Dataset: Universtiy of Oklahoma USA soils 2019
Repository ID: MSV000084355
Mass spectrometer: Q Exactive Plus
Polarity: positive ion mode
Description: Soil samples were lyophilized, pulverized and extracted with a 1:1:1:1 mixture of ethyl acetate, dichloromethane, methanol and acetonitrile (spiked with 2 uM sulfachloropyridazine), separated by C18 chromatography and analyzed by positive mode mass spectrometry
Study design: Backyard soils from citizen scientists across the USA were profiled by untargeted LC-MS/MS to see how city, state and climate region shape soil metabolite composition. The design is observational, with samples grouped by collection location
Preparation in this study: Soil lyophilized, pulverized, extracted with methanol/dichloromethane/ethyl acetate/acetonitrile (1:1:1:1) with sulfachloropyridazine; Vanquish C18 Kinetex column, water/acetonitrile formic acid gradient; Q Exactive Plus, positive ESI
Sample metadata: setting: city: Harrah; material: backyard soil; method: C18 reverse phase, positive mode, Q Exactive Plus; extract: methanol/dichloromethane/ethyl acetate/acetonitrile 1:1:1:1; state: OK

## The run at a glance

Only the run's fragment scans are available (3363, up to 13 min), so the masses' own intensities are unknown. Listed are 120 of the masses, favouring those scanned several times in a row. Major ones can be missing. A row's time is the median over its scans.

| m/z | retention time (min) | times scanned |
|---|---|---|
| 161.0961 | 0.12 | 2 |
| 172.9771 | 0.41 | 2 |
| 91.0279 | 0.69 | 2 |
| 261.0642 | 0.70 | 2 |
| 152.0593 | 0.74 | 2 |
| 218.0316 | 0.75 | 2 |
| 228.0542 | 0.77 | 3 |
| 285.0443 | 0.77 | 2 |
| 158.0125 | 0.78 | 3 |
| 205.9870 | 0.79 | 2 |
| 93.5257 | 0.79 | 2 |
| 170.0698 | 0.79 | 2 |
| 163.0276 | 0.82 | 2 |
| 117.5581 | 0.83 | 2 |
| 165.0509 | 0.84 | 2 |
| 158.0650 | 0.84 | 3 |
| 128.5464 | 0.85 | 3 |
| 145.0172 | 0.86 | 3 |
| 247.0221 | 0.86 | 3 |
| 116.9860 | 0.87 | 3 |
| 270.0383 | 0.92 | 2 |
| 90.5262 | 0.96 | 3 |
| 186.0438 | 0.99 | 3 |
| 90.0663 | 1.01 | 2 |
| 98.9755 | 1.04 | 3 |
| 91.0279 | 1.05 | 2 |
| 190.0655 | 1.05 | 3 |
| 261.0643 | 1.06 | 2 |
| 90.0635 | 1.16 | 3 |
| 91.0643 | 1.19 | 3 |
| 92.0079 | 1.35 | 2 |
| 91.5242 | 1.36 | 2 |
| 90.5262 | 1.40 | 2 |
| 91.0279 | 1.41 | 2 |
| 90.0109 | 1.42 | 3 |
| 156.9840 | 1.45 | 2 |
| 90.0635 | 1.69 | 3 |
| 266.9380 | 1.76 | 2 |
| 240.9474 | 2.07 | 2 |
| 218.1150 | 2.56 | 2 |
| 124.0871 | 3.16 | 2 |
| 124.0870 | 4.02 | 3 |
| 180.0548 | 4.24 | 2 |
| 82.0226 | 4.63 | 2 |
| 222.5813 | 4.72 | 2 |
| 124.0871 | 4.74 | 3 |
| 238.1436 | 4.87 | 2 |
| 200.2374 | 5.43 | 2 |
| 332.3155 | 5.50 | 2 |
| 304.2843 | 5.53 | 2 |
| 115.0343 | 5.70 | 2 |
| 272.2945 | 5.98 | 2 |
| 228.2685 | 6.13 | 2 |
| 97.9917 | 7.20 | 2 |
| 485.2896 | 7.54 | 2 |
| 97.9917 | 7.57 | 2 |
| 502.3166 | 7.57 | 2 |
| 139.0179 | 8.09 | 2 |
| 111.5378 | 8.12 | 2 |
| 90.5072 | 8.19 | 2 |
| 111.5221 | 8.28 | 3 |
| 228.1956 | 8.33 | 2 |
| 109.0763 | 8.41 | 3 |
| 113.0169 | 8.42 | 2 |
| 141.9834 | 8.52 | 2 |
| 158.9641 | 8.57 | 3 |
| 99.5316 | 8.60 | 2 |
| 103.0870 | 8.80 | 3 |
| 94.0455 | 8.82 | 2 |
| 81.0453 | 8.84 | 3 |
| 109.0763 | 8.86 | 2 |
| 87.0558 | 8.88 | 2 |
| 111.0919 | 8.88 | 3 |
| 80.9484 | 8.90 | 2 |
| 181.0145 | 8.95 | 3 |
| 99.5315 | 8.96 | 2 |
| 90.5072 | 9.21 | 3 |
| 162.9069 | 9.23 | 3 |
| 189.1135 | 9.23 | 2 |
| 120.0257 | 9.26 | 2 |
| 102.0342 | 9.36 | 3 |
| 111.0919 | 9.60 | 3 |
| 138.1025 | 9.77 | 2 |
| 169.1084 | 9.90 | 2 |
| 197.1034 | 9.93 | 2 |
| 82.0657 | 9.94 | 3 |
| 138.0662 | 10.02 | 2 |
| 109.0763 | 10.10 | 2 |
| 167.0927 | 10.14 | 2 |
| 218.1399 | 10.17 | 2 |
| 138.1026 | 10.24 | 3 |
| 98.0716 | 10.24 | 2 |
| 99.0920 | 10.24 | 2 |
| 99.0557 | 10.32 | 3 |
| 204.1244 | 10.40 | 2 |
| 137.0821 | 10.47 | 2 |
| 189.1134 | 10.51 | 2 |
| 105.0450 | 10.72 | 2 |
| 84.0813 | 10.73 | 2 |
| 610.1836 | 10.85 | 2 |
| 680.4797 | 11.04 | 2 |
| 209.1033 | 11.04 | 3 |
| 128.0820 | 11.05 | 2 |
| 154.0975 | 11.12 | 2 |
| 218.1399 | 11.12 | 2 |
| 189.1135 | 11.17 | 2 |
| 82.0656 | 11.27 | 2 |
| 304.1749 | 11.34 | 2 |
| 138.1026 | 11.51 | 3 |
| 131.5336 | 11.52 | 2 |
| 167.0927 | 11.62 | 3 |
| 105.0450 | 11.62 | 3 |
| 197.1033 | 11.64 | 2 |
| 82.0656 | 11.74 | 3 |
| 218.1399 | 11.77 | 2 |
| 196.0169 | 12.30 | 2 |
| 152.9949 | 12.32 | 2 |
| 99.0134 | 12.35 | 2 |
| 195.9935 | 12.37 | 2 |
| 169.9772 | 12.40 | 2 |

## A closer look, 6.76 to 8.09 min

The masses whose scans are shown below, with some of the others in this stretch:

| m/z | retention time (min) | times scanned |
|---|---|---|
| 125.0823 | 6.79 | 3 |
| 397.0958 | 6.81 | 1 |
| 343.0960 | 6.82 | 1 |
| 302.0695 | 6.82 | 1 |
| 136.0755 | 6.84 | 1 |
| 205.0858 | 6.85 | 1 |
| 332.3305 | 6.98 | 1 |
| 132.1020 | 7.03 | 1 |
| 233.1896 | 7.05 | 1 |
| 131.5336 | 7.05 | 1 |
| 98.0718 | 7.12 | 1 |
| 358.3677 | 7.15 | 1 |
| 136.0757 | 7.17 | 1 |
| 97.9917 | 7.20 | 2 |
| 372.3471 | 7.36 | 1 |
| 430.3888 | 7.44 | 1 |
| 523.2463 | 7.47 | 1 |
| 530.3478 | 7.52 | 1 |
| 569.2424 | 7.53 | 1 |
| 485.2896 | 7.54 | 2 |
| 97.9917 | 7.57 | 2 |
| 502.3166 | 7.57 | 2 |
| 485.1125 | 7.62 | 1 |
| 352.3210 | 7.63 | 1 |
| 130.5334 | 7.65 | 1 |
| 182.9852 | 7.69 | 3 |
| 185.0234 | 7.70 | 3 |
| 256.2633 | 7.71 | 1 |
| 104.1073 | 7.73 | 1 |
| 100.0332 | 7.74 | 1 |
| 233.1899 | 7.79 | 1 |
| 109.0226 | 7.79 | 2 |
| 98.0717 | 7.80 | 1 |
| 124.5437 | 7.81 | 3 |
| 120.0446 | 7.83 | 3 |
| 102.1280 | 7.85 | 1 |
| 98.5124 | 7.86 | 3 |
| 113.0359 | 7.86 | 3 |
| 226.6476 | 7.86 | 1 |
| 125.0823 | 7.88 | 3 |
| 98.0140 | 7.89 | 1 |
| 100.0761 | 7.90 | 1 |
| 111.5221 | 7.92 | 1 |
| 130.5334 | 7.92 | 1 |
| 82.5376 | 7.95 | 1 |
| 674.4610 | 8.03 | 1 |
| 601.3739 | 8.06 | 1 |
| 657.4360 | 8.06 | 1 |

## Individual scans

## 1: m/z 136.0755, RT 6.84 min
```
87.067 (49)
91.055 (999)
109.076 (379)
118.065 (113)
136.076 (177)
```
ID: Composition C8H10NO+; not identified further.

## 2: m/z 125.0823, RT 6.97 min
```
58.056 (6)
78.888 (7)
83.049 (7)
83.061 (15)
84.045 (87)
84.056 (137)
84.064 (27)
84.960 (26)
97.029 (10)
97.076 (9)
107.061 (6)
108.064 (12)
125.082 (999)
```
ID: Composition C5H9N4+; not identified further.

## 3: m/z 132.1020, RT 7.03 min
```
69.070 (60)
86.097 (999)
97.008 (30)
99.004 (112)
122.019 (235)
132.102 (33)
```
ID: Fragment formulas: 86.097 C5H12N+, 69.070 C5H9+. C6H14NO2+; most likely C6H13NO2 as [M+H]+. No structure assigned. Likely class: Carboxylic acids and derivatives.
Candidates for C6H13NO2 [M+H]+, with the chance of each: 0.30 Leucine, CC(C)CC(N)C(=O)O | 0.13 Isoleucine, CCC(C)C(N)C(=O)O | 0.03 Norleucine, CCCCC(N)C(=O)O | 0.54 not listed

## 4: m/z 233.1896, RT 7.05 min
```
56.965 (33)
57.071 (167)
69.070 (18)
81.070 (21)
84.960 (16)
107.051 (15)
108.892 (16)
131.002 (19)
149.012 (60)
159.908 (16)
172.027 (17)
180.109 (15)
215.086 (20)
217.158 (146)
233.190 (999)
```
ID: Composition C16H25O+; not identified further.
Candidates for C16H24O [M+H]+, with the chance of each: 0.08 1-(3,5-ditert-butylphenyl)ethanone, CC(=O)c1cc(C(C)(C)C)cc(C(C)(C)C)c1 | 0.08 2,6-ditert-butyl-4-ethenylphenol, C=Cc1cc(C(C)(C)C)c(O)c(C(C)(C)C)c1 | 0.84 not listed

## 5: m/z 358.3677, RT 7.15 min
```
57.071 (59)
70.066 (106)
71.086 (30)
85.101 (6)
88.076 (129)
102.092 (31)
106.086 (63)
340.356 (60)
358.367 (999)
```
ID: Composition C22H48NO2+; not identified further.

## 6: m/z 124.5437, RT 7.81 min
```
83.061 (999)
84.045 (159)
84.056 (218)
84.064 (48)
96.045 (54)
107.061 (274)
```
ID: No formula scored well. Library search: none.

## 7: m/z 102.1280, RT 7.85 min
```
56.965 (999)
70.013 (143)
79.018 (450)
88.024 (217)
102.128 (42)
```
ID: Tentative composition C6H16N+. The call may need more than this one scan. Some main peaks are unassigned, so the spectrum may be mixed.

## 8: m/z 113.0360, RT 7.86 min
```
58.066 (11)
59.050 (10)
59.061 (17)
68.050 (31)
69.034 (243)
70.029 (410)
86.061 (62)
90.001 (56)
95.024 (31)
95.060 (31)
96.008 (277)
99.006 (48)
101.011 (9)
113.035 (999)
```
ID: Mass differences fit HNCO to 70.029. Tentatively Uracil, O=c1cc[nH]c(=O)[nH]1 (C4H4N2O2, [M+H]+).
Candidates for C4H4N2O2 [M+H]+, with the chance of each: 0.52 Uracil, O=c1cc[nH]c(=O)[nH]1 | 0.48 not listed

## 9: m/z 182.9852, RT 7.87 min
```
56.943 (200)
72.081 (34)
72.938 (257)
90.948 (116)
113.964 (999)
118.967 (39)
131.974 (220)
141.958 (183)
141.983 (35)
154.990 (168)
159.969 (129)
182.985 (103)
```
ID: Reads as inorganic or metal-containing ion.

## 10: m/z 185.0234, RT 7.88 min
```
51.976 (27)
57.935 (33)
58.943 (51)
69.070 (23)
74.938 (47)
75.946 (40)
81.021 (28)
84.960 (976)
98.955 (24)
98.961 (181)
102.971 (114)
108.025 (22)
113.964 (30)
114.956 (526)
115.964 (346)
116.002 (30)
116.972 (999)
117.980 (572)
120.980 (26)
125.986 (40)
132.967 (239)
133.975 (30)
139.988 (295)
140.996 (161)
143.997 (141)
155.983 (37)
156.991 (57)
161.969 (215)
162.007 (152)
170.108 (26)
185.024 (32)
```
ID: Reads as inorganic or metal-containing ion.

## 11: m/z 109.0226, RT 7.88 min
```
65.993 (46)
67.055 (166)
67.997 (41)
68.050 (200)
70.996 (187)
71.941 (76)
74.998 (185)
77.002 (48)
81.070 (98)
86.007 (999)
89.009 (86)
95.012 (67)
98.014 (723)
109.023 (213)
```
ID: No formula scored well. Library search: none.

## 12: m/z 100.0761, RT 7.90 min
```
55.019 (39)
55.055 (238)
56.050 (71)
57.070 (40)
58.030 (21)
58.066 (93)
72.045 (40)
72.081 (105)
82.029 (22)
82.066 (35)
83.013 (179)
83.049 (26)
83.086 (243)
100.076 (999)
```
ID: Mass differences fit CO to 72.081, C2H2O to 58.066, HNCO to 57.070, CH3NO to 55.055. Fragments: 72.081 C4H10N+, 72.045 C3H6NO+, 58.066 C3H8N+, 57.070 C4H9+, 56.050 C3H6N+, 55.055 C4H7+. C5H10NO+; most likely C5H9NO as [M+H]+. No structure assigned.

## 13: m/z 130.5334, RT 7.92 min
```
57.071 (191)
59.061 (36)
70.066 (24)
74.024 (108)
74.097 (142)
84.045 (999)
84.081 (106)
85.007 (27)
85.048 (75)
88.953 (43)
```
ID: No formula scored well. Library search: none.

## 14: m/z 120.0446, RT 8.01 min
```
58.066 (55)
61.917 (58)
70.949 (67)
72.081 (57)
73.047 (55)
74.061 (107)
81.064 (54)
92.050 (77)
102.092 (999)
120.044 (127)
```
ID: Tentative composition C7H6NO+. The call may need more than this one scan.

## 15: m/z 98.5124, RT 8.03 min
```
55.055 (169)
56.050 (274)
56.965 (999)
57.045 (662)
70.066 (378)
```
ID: No formula scored well. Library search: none.

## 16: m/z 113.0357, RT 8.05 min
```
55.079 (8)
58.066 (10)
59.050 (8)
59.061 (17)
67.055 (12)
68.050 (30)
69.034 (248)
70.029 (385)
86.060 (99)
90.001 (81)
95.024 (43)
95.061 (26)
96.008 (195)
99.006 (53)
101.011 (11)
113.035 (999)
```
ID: Mass differences fit NH3 to 96.008, H2O to 95.024, HNCO to 70.029. Peaks explained: 96.008 C4H2NO2+, 95.024 C4H3N2O+, 70.029 C3H4NO+. Tentatively Uracil, O=c1cc[nH]c(=O)[nH]1 (C4H4N2O2, [M+H]+).
Candidates for C4H4N2O2 [M+H]+, with the chance of each: 0.52 Uracil, O=c1cc[nH]c(=O)[nH]1 | 0.48 not listed

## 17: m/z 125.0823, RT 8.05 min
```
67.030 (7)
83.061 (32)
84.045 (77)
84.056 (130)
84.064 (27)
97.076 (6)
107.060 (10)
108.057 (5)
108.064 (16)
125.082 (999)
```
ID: Small ions: 84.045 C4H6NO+, 83.061 C4H7N2+, 67.030 C3H3N2+. Often a marker: 84.045 (glutamate or glutamine fragment); isomers are possible. No formula scored well. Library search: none.

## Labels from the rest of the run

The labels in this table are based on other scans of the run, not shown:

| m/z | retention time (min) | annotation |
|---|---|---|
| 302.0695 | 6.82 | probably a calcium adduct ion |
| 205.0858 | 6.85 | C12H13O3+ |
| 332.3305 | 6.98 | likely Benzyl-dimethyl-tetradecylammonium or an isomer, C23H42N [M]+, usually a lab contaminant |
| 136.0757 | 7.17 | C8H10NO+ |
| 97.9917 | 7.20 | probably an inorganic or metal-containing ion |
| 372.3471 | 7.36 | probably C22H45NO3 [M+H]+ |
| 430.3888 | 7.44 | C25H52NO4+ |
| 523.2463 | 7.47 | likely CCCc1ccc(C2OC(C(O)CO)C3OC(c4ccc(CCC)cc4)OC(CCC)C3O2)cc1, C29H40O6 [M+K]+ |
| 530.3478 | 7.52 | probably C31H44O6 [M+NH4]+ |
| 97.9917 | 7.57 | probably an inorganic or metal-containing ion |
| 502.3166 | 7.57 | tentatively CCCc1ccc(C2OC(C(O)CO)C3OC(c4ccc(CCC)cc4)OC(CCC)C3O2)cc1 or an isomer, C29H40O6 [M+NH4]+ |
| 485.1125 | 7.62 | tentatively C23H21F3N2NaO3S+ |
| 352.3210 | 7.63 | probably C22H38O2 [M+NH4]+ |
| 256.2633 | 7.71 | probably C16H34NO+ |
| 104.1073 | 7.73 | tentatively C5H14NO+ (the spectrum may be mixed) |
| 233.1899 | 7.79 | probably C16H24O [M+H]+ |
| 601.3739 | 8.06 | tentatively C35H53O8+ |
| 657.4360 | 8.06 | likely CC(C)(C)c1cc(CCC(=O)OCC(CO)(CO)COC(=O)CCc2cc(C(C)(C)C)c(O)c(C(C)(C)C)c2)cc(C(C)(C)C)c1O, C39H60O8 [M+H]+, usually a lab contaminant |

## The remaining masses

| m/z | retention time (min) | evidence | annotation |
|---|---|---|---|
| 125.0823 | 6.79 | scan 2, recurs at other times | C5H9N4+ (perhaps background, or a peak's tail) |
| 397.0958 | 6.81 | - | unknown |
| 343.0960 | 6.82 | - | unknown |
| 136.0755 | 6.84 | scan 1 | C8H10NO+ |
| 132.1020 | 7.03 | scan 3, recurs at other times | probably C6H13NO2 [M+H]+ (perhaps background, or a peak's tail) |
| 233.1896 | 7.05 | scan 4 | C16H25O+ |
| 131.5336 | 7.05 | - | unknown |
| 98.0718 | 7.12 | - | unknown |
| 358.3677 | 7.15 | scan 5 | C22H48NO2+ |
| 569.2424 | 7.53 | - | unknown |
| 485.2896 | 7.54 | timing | probably [M+H]+ of the molecule that gives 523.2463 (C29H40O6) |
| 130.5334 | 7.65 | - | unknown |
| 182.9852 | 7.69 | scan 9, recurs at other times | probably an inorganic or metal-containing ion (perhaps background, or a peak's tail) |
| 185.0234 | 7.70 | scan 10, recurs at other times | probably an inorganic or metal-containing ion (perhaps background, or a peak's tail) |
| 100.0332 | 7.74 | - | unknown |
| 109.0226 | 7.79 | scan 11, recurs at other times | unknown (perhaps background, or a peak's tail) |
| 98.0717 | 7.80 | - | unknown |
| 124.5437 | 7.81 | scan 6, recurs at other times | unknown (perhaps background, or a peak's tail) |
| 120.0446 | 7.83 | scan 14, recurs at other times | tentatively C7H6NO+ (perhaps background, or a peak's tail) |
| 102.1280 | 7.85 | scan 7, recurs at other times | tentatively C6H16N+ (the spectrum may be mixed) (perhaps background, or a peak's tail) |
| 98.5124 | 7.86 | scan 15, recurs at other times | unknown (perhaps background, or a peak's tail) |
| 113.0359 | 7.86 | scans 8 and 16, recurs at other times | tentatively Uracil, C4H4N2O2 [M+H]+ (perhaps background, or a peak's tail) |
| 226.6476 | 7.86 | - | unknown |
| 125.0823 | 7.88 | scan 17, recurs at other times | unknown (perhaps background, or a peak's tail) |
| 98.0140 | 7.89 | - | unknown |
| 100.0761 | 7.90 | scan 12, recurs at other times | probably C5H9NO [M+H]+ (perhaps background, or a peak's tail) |
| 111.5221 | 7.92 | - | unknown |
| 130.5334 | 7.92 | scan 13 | unknown |
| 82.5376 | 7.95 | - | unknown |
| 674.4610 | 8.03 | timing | probably [M+NH4]+ of the molecule that gives 657.4360 (C39H60O8), usually a lab contaminant |

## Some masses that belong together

- At 7.47 min, 2 masses probably come from one molecule, likely CCCc1ccc(C2OC(C(O)CO)C3OC(c4ccc(CCC)cc4)OC(CCC)C3O2)cc1 (C29H40O6): 523.2463 [M+K]+ and 485.2896 [M+H]+.
- At 8.06 min, 2 masses probably come from one molecule, likely CC(C)(C)c1cc(CCC(=O)OCC(CO)(CO)COC(=O)CCc2cc(C(C)(C)C)c(O)c(C(C)(C)C)c2)cc(C(C)(C)C)c1O (C39H60O8), usually a lab contaminant: 657.4360 [M+H]+ and 674.4610 [M+NH4]+.